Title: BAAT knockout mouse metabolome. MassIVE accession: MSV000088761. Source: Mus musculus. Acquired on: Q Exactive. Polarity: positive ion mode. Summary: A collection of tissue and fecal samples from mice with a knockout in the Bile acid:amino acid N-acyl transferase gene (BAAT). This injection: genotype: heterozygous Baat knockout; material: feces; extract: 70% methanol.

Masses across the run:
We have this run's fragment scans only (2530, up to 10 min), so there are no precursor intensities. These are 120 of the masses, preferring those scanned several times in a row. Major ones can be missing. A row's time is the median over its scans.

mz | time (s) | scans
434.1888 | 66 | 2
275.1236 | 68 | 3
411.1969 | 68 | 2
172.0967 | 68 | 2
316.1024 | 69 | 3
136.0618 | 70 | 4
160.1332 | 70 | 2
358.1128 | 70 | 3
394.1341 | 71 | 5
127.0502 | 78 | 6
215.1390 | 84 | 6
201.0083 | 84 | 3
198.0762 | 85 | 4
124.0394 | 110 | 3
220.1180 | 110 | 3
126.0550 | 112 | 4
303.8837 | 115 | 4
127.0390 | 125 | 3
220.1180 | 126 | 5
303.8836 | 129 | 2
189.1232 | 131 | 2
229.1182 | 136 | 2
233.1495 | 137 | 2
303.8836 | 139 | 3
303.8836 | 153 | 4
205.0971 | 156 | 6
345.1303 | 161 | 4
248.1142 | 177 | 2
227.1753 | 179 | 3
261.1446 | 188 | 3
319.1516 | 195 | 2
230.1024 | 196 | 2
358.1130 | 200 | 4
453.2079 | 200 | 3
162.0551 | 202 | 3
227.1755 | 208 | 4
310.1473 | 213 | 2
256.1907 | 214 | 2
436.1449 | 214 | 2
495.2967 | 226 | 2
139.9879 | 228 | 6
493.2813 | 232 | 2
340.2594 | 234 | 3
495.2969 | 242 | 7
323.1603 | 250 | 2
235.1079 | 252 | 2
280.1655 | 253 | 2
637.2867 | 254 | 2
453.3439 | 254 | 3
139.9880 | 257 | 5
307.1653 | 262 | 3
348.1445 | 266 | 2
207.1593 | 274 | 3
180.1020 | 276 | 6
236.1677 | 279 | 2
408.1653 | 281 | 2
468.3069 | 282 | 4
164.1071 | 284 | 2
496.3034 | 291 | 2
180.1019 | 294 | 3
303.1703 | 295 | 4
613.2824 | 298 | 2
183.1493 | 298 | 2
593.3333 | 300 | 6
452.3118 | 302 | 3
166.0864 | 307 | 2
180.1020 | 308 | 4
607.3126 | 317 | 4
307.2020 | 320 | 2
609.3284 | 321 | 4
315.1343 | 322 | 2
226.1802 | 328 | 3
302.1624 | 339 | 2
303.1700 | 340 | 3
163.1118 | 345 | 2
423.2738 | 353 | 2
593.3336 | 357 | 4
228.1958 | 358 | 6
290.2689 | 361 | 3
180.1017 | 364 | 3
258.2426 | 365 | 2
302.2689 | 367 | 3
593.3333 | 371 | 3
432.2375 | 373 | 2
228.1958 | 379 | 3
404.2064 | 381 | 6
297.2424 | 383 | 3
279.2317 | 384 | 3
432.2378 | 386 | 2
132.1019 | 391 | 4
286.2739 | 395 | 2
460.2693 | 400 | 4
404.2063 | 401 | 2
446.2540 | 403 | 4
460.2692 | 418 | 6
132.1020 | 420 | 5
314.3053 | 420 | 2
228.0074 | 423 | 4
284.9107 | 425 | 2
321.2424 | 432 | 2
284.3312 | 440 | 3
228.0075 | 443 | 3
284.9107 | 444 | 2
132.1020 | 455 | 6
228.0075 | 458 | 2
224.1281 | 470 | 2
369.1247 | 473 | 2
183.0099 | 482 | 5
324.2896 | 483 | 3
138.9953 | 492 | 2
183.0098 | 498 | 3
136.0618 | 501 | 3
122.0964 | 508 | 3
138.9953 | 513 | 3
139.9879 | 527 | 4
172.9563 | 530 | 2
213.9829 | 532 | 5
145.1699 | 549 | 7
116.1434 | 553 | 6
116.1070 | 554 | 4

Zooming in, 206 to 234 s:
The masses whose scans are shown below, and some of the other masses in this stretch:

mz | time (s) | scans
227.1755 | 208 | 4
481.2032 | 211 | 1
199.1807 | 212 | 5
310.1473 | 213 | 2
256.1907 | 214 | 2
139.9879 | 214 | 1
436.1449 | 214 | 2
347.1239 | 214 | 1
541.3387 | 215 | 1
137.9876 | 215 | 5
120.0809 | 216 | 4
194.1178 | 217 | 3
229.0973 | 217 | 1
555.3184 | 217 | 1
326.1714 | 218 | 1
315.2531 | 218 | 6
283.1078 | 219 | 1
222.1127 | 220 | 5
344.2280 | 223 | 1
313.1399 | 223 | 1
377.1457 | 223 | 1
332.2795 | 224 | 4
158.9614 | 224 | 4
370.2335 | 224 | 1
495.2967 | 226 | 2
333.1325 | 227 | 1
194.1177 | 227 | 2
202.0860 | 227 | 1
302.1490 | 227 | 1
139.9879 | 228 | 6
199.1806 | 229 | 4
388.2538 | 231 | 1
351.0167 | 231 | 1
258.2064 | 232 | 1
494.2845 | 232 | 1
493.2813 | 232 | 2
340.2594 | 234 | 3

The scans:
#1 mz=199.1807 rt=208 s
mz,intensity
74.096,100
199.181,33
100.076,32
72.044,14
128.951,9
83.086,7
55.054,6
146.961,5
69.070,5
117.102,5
Likely formula C11H22N2O ([M+H]+, ion C11H23N2O+). Class: Organic carbonic acids and derivatives.
Chance of each structure for C11H22N2O [M+H]+:
- 3-cyclohexyl-1,1-diethylurea, CCN(CC)C(=O)NC1CCCCC1 0.20
- other 0.80
Annotated peaks:
- 55.054: C4H7+
- 69.070: C5H9+
- 72.044: C3H6NO+
- 74.096: C4H12N+
- 83.086: C6H11+
- 100.076: C5H10NO+ (C6H13N lost)
- 117.102: C5H13N2O+ (C6H10 lost)
- 199.181: C11H23N2O+ precursor

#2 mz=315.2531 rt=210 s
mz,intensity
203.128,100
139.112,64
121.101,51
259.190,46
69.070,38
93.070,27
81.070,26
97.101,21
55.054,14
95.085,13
Neutral formula C18H34O4 ([M+H]+); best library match Dibutyl sebacate, SMILES CCCCOC(=O)CCCCCCCCC(=O)OCCCC. Class: Lipids and lipid-like molecules / Fatty Acyls.
Annotated peaks:
- 55.054: C4H7+
- 69.070: C5H9+
- 81.070: C6H9+
- 93.070: C7H9+
- 95.085: C7H11+
- 97.101: C7H13+
- 121.101: C9H13+
- 139.112: C9H15O+
- 203.128: C10H19O4+
- 259.190: C14H27O4+ from *OC(=O)CCCCCCCCC(=O)OCCCC

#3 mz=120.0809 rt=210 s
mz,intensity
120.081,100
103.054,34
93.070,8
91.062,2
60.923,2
The ion is C8H10N+.
Annotated peaks:
- 93.070: C7H9+ (HCN lost)
- 103.054: C8H7+ (NH3 lost)
- 120.081: C8H10N+ precursor

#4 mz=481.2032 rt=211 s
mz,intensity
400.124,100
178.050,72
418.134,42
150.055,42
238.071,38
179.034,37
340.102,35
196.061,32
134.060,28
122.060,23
Likely formula C19H29NO12 ([M+NH4]+, ion C19H33N2O12+).
Chance of each structure for C19H29NO12 [M+NH4]+:
- CCOC1(C(=O)O)CC(O)C(NC(C)=O)C(C(OC(C)=O)C(COC(C)=O)OC(C)=O)O1 (in silico) 0.12
- other 0.88
Annotated peaks:
- 122.060: C7H8NO+
- 134.060: C8H8NO+
- 150.055: C8H8NO2+
- 178.050: C9H8NO3+
- 179.034: C9H7O4+
- 196.061: C9H10NO4+
- 238.071: C11H12NO5+
- 400.124: C17H22NO10+
- 418.134: C17H24NO11+

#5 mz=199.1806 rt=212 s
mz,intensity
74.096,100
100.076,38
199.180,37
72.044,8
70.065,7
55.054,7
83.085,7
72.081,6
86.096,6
Likely formula C11H22N2O ([M+H]+, ion C11H23N2O+). Class: Organic carbonic acids and derivatives.
Chance of each structure for C11H22N2O [M+H]+:
- 3-cyclohexyl-1,1-diethylurea, CCN(CC)C(=O)NC1CCCCC1 0.39
- 3-(cyclopentylmethyl)-1,1-diethylurea, CCN(CC)C(=O)NCC1CCCC1 0.03
- other 0.58
Annotated peaks:
- 55.054: C4H7+
- 70.065: C4H8N+
- 72.044: C3H6NO+
- 72.081: C4H10N+
- 74.096: C4H12N+
- 83.085: C6H11+
- 86.096: C5H12N+
- 100.076: C5H10NO+ (C6H13N lost)
- 199.180: C11H23N2O+ precursor

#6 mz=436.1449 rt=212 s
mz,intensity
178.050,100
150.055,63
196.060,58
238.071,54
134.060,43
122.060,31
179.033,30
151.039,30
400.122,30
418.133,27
The ion is C17H26NO12+.
Annotated peaks:
- 122.060: C7H8NO+
- 134.060: C8H8NO+
- 150.055: C8H8NO2+
- 151.039: C8H7O3+
- 178.050: C9H8NO3+
- 179.033: C9H7O4+
- 196.060: C9H10NO4+
- 238.071: C11H12NO5+
- 400.122: C17H22NO10+ (2 H2O lost)
- 418.133: C17H24NO11+ (H2O lost)

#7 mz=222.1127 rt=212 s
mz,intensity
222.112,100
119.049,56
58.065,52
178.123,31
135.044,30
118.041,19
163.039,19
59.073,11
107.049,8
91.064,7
The ion is C12H16NO3+.
Annotated peaks:
- 58.065: C3H8N+
- 107.049: C7H7O+
- 118.041: C8H6O+•
- 119.049: C8H7O+
- 135.044: C8H7O2+ (C4H9NO lost)
- 163.039: C9H7O3+ (C3H9N lost)
- 178.123: C11H16NO+ (CO2 lost)
- 222.112: C12H16NO3+ precursor

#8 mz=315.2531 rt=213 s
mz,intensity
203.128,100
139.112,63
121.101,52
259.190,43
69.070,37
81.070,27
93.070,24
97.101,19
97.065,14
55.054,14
[M+H]+ of Dibutyl sebacate (C18H34O4); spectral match. CCCCOC(=O)CCCCCCCCC(=O)OCCCC. Compound class: Fatty Acyls.
Annotated peaks:
- 55.054: C4H7+
- 69.070: C5H9+
- 81.070: C6H9+
- 93.070: C7H9+
- 97.065: C6H9O+
- 97.101: C7H13+
- 121.101: C9H13+
- 139.112: C9H15O+
- 203.128: C10H19O4+
- 259.190: C14H27O4+ from *OC(=O)CCCCCCCCC(=O)OCCCC

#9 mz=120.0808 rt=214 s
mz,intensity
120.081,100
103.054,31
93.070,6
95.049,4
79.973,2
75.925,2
The ion is C8H10N+.
Annotated peaks:
- 93.070: C7H9+ (HCN lost)
- 103.054: C8H7+ (NH3 lost)
- 120.081: C8H10N+ precursor

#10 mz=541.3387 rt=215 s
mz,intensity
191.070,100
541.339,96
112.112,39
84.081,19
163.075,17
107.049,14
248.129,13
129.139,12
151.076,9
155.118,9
Likely formula C30H44N4O5 ([M+H]+, ion C30H45N4O5+).
Annotated peaks:
- 84.081: C5H10N+
- 107.049: C7H7O+
- 112.112: C7H14N+
- 129.139: C7H17N2+
- 151.076: C9H11O2+
- 155.118: C8H15N2O+
- 163.075: C10H11O2+
- 191.070: C11H11O3+
- 541.339: C30H45N4O5+ precursor

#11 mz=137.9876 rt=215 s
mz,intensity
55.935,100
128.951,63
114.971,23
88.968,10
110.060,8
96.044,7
Reads as inorganic or metal-containing ion.

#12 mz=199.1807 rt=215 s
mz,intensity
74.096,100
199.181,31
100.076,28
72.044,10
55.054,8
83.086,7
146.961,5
Likely formula C11H22N2O ([M+H]+, ion C11H23N2O+). Class: Organic carbonic acids and derivatives.
Chance of each structure for C11H22N2O [M+H]+:
- 3-cyclohexyl-1,1-diethylurea, CCN(CC)C(=O)NC1CCCCC1 0.20
- other 0.80
Annotated peaks:
- 55.054: C4H7+
- 72.044: C3H6NO+
- 74.096: C4H12N+
- 83.086: C6H11+
- 100.076: C5H10NO+ (C6H13N lost)
- 199.181: C11H23N2O+ precursor

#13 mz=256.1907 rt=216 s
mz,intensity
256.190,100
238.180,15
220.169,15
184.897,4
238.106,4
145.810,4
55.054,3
The ion is C14H26NO3+.
Chance of each structure for C14H25NO3 [M+H]+:
- CC1CCCCN1CC1(O)CCC(C(=O)O)CC1 0.22
- C=C(C)C1CCC(C)(O)C([N+]2([O-])CCOCC2)C1 0.10
- other 0.68
Annotated peaks:
- 55.054: C4H7+
- 220.169: C14H22NO+ (2 H2O lost)
- 238.180: C14H24NO2+ (H2O lost)
- 256.190: C14H26NO3+ precursor

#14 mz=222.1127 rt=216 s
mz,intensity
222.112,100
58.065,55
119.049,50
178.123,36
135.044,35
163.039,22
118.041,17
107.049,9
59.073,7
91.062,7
The ion is C12H16NO3+.
Annotated peaks:
- 58.065: C3H8N+
- 107.049: C7H7O+
- 118.041: C8H6O+•
- 119.049: C8H7O+
- 135.044: C8H7O2+ (C4H9NO lost)
- 163.039: C9H7O3+ (C3H9N lost)
- 178.123: C11H16NO+ (CO2 lost)
- 222.112: C12H16NO3+ precursor

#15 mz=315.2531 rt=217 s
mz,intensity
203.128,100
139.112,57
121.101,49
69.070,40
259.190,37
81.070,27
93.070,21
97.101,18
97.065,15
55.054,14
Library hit: Dibutyl sebacate; C18H34O4; [M+H]+; CCCCOC(=O)CCCCCCCCC(=O)OCCCC. Belongs to Lipids and lipid-like molecules > Fatty Acyls.
Annotated peaks:
- 55.054: C4H7+
- 69.070: C5H9+
- 81.070: C6H9+
- 93.070: C7H9+
- 97.065: C6H9O+
- 97.101: C7H13+
- 121.101: C9H13+
- 139.112: C9H15O+
- 203.128: C10H19O4+
- 259.190: C14H27O4+ from *OC(=O)CCCCCCCCC(=O)OCCCC

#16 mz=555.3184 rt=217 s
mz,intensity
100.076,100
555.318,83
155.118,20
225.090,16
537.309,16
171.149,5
Losses from the precursor: H2O to 537.309. Fragments with one fitting formula: 171.149 C9H19N2O+, 155.118 C8H15N2O+, 100.076 C5H10NO+. Formula: undetermined. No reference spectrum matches.

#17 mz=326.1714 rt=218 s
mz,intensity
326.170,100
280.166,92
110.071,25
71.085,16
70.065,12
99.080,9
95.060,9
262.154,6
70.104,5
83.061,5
Likely formula C15H23N3O5 ([M+H]+, ion C15H24N3O5+). A better scan would help confirm this.
Chance of each structure for C15H23N3O5 [M+H]+:
- O=C(O)CCCCCCCC(=O)NC(Cc1cnc[nH]1)C(=O)O (in silico) 0.12
- other 0.88
Annotated peaks:
- 70.065: C4H8N+
- 71.085: C5H11+
- 83.061: C4H7N2+
- 95.060: C5H7N2+
- 99.080: C6H11O+
- 110.071: C5H8N3+
- 280.166: C14H22N3O3+ (CH2O2 lost)
- 326.170: C15H24N3O5+ precursor

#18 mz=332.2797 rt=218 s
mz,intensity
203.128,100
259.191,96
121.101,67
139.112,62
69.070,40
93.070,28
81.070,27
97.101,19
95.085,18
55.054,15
Dibutyl sebacate, CCCCOC(=O)CCCCCCCCC(=O)OCCCC; C18H34O4, [M+NH4]+. No standard was run. Class: Fatty Acyls.
Chance of each structure for C18H34O4 [M+NH4]+:
- Dibutyl sebacate, CCCCOC(=O)CCCCCCCCC(=O)OCCCC 0.95
- other 0.05
Annotated peaks:
- 55.054: C4H7+
- 69.070: C5H9+
- 81.070: C6H9+
- 93.070: C7H9+
- 95.085: C7H11+
- 97.101: C7H13+
- 121.101: C9H13+
- 139.112: C9H15O+
- 203.128: C10H19O4+
- 259.191: C14H27O4+ from *OC(=O)CCCCCCCCC(=O)OCCCC

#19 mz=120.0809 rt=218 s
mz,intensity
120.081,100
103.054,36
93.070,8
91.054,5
The ion is C8H10N+.
Annotated peaks:
- 91.054: C7H7+ (CH3N lost)
- 93.070: C7H9+ (HCN lost)
- 103.054: C8H7+ (NH3 lost)
- 120.081: C8H10N+ precursor

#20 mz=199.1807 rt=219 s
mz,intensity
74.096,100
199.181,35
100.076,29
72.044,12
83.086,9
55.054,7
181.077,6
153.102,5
Likely formula C11H22N2O ([M+H]+, ion C11H23N2O+). Class: Organic carbonic acids and derivatives.
Chance of each structure for C11H22N2O [M+H]+:
- 3-cyclohexyl-1,1-diethylurea, CCN(CC)C(=O)NC1CCCCC1 0.20
- other 0.80
Annotated peaks:
- 55.054: C4H7+
- 72.044: C3H6NO+
- 74.096: C4H12N+
- 83.086: C6H11+
- 100.076: C5H10NO+ (C6H13N lost)
- 199.181: C11H23N2O+ precursor

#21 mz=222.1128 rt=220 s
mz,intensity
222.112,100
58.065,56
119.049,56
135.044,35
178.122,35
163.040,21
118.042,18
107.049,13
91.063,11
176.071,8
The ion is C12H16NO3+.
Annotated peaks:
- 58.065: C3H8N+
- 107.049: C7H7O+
- 118.042: C8H6O+•
- 119.049: C8H7O+
- 135.044: C8H7O2+ (C4H9NO lost)
- 163.040: C9H7O3+ (C3H9N lost)
- 176.071: C10H10NO2+ (C2H6O lost)
- 178.122: C11H16NO+ (CO2 lost)
- 222.112: C12H16NO3+ precursor

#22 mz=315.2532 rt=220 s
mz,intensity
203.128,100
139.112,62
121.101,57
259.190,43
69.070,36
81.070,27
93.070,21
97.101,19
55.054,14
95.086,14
[M+H]+, C18H34O4, CCCCOC(=O)CCCCCCCCC(=O)OCCCC, Dibutyl sebacate [level 2]. Compound class: Lipids and lipid-like molecules / Fatty Acyls.
Annotated peaks:
- 55.054: C4H7+
- 69.070: C5H9+
- 81.070: C6H9+
- 93.070: C7H9+
- 95.086: C7H11+
- 97.101: C7H13+
- 121.101: C9H13+
- 139.112: C9H15O+
- 203.128: C10H19O4+
- 259.190: C14H27O4+ from *OC(=O)CCCCCCCCC(=O)OCCCC

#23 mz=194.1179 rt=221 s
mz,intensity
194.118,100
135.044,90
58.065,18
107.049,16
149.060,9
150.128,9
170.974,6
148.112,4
The ion is C11H16NO2+.
Annotated peaks:
- 58.065: C3H8N+
- 107.049: C7H7O+ (C4H9NO lost)
- 135.044: C8H7O2+ (C3H9N lost)
- 148.112: C10H14N+ (CH2O2 lost)
- 149.060: C9H9O2+ (C2H7N lost)
- 150.128: C10H16N+ (CO2 lost)
- 194.118: C11H16NO2+ precursor

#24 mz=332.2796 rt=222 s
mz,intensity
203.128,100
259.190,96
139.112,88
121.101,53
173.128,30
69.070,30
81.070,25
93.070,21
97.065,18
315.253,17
The ion is C18H38NO4+. Class: Fatty Acyls.
Annotated peaks:
- 69.070: C5H9+
- 81.070: C6H9+
- 93.070: C7H9+
- 97.065: C6H9O+
- 121.101: C9H13+
- 139.112: C9H15O+
- 203.128: C10H19O4+
- 259.190: C14H27O4+ (C4H11N lost)
- 315.253: C18H35O4+ (NH3 lost)

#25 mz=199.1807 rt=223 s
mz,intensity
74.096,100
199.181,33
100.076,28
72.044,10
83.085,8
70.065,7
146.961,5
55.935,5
Likely formula C11H22N2O ([M+H]+, ion C11H23N2O+). Class: Organic carbonic acids and derivatives.
Chance of each structure for C11H22N2O [M+H]+:
- 3-cyclohexyl-1,1-diethylurea, CCN(CC)C(=O)NC1CCCCC1 0.20
- other 0.80
Annotated peaks:
- 70.065: C4H8N+
- 72.044: C3H6NO+
- 74.096: C4H12N+
- 83.085: C6H11+
- 100.076: C5H10NO+ (C6H13N lost)
- 199.181: C11H23N2O+ precursor

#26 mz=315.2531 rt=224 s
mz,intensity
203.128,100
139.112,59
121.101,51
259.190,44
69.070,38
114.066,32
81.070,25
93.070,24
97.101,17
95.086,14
Neutral formula C18H34O4 ([M+H]+); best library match Dibutyl sebacate, SMILES CCCCOC(=O)CCCCCCCCC(=O)OCCCC. Belongs to Lipids and lipid-like molecules > Fatty Acyls.
Annotated peaks:
- 69.070: C5H9+
- 81.070: C6H9+
- 93.070: C7H9+
- 95.086: C7H11+
- 97.101: C7H13+
- 121.101: C9H13+
- 139.112: C9H15O+
- 203.128: C10H19O4+
- 259.190: C14H27O4+ from *OC(=O)CCCCCCCCC(=O)OCCCC

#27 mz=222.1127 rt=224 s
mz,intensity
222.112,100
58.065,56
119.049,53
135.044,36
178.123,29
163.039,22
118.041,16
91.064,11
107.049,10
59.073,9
The ion is C12H16NO3+.
Annotated peaks:
- 58.065: C3H8N+
- 107.049: C7H7O+
- 118.041: C8H6O+•
- 119.049: C8H7O+
- 135.044: C8H7O2+ (C4H9NO lost)
- 163.039: C9H7O3+ (C3H9N lost)
- 178.123: C11H16NO+ (CO2 lost)
- 222.112: C12H16NO3+ precursor

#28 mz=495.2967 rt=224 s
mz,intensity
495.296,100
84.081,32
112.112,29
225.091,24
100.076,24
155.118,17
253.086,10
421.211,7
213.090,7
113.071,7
Likely formula C28H38N4O4 ([M+H]+, ion C28H39N4O4+). Class: Macrolactams.
Chance of each structure for C28H38N4O4 [M+H]+:
- O=C1CC2NCCCNCCCCN(CCCN1)C(=O)CCc1ccc(O)c(c1)Oc1ccc2cc1 (in silico) 0.17
- O=C1CC2NCCCNCCCCN(CCCN1)C(=O)C(Cc1ccc(O)cc1)c1cc2ccc1O (in silico) 0.03
- other 0.80
Annotated peaks:
- 84.081: C5H10N+
- 100.076: C5H10NO+
- 112.112: C7H14N+
- 113.071: C5H9N2O+
- 155.118: C8H15N2O+
- 213.090: C14H13O2+
- 225.091: C15H13O2+
- 253.086: C16H13O3+
- 421.211: C25H29N2O4+ (C3H10N2 lost)
- 495.296: C28H39N4O4+ precursor

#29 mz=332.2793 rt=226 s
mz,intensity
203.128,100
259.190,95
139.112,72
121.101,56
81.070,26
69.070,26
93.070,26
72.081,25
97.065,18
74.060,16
The ion is C18H38NO4+. Class: Fatty Acyls.
Annotated peaks:
- 69.070: C5H9+
- 81.070: C6H9+
- 93.070: C7H9+
- 97.065: C6H9O+
- 121.101: C9H13+
- 139.112: C9H15O+
- 203.128: C10H19O4+
- 259.190: C14H27O4+ (C4H11N lost)

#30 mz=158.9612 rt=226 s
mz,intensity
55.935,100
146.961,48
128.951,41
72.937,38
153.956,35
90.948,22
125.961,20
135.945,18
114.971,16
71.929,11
Reads as inorganic or metal-containing ion.

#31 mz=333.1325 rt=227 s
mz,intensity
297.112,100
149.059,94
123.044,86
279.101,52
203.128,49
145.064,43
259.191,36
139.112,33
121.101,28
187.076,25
Best ion formula, uncertain: C18H21O6+. A better scan would help confirm this.
Annotated peaks:
- 121.101: C9H13+
- 123.044: C7H7O2+
- 139.112: C9H15O+
- 145.064: C10H9O+
- 149.059: C9H9O2+
- 187.076: C12H11O2+
- 279.101: C18H15O3+ (3 H2O lost)
- 297.112: C18H17O4+ (2 H2O lost)

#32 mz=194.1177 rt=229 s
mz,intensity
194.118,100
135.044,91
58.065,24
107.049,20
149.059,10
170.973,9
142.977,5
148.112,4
[M]+ of C11H16NO2; best candidate, uncertain: (4-carboxyphenyl)methyl-trimethylazanium, C[N+](C)(C)Cc1ccc(C(=O)O)cc1.
Chance of each structure for C11H16NO2 [M]+:
- (4-carboxyphenyl)methyl-trimethylazanium, C[N+](C)(C)Cc1ccc(C(=O)O)cc1 0.56
- (3-carboxyphenyl)methyl-trimethylazanium, C[N+](C)(C)Cc1cccc(C(=O)O)c1 0.06
- other 0.38
Annotated peaks:
- 58.065: C3H8N+
- 107.049: C7H7O+ (C4H9NO lost)
- 135.044: C8H7O2+ (C3H9N lost)
- 148.112: C10H14N+ (CH2O2 lost)
- 149.059: C9H9O2+ (C2H7N lost)
- 194.118: C11H16NO2+ precursor

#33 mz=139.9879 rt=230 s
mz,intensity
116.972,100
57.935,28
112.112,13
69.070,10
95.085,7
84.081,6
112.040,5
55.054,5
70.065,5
Reads as inorganic or metal-containing ion. A better scan would help confirm this.

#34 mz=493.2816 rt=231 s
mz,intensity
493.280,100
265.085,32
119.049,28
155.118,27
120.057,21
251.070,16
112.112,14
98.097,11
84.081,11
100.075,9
Likely formula C28H36N4O4 ([M+H]+, ion C28H37N4O4+).
Chance of each structure for C28H36N4O4 [M+H]+:
- O=C1C2c3cc(ccc3OC2c2ccc(O)cc2)C2CC(O)=NCCCN1CCCCNCCCN2 0.24
- O=C1CC2NCCCNCCCCN(CCCN1)C(=O)C=Cc1ccc(O)c(c1)Oc1ccc2cc1 0.20
- O=C1CC2NCCCNCCCCN(CCCN1)C(=O)C1c3c(cccc32)OC1c1ccc(O)cc1 0.06
- O=C1CC2NCCCCNCCCN(CCCN1)C(=O)C1c3cc2ccc3OC1c1ccc(O)cc1 0.03
- other 0.47
Annotated peaks:
- 84.081: C5H10N+
- 98.097: C6H12N+
- 100.075: C5H10NO+
- 112.112: C7H14N+
- 119.049: C8H7O+
- 120.057: C8H8O+•
- 155.118: C8H15N2O+
- 251.070: C16H11O3+
- 265.085: C15H11N3O2+•
- 493.280: C28H37N4O4+ precursor

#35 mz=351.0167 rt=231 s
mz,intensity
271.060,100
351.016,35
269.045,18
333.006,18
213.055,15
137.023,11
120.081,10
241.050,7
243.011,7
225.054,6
Losses from the precursor: H2O to 333.006, SO3 to 271.060. Formula candidates: C15H11O8S+ 0.56. If C15H11O8S+: fragments: 333.006 C15H9O7S+, 271.060 C15H11O5+, 269.045 C15H9O5+, 243.011 C13H7O3S+, 241.050 C14H9O4+, 225.054 C14H9O3+, 213.055 C13H9O3+, 137.023 C7H5O3+. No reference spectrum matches.

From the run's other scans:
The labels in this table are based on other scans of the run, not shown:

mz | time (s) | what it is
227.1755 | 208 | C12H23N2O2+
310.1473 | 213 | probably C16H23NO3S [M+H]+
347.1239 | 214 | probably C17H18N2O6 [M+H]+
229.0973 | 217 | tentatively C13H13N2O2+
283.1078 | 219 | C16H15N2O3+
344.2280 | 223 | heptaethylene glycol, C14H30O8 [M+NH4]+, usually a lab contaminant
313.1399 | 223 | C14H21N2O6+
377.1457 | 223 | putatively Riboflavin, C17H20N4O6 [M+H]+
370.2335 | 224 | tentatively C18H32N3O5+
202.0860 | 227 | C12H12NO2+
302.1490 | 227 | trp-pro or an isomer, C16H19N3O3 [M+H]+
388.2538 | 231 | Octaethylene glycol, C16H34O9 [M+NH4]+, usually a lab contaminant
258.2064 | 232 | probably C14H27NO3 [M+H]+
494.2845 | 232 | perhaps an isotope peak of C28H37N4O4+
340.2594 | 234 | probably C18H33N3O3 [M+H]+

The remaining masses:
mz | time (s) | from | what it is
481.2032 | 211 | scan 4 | probably C19H29NO12 [M+NH4]+
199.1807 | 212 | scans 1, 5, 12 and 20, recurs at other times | probably C11H22N2O [M+H]+ (perhaps background, or a peak's tail)
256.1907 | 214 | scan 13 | C14H26NO3+
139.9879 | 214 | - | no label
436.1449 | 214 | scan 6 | C17H26NO12+
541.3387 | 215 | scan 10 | probably C30H44N4O5 [M+H]+
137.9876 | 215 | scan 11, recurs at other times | probably an inorganic or metal-containing ion (perhaps background, or a peak's tail)
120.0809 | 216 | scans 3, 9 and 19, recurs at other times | C8H10N+ (perhaps background, or a peak's tail)
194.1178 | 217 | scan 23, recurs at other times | C11H16NO2+ (perhaps background, or a peak's tail)
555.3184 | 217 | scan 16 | no label
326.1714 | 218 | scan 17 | probably C15H23N3O5 [M+H]+
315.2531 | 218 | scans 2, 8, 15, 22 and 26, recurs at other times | putatively Dibutyl sebacate, C18H34O4 [M+H]+, usually a lab contaminant (perhaps background, or a peak's tail)
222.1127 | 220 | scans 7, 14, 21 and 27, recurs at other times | C12H16NO3+ (perhaps background, or a peak's tail)
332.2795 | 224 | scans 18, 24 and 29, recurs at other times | Dibutyl sebacate, C18H34O4 [M+NH4]+, usually a lab contaminant (perhaps background, or a peak's tail)
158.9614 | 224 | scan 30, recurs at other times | probably an inorganic or metal-containing ion (perhaps background, or a peak's tail)
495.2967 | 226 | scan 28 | probably C28H38N4O4 [M+H]+
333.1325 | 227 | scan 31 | tentatively C18H21O6+
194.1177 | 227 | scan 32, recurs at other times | tentatively (4-carboxyphenyl)methyl-trimethylazanium, C11H16NO2 [M]+, usually a lab contaminant (perhaps background, or a peak's tail)
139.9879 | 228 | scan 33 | probably an inorganic or metal-containing ion
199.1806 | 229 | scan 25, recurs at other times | probably C11H22N2O [M+H]+ (perhaps background, or a peak's tail)
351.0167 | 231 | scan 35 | no label
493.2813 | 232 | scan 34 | probably C28H36N4O4 [M+H]+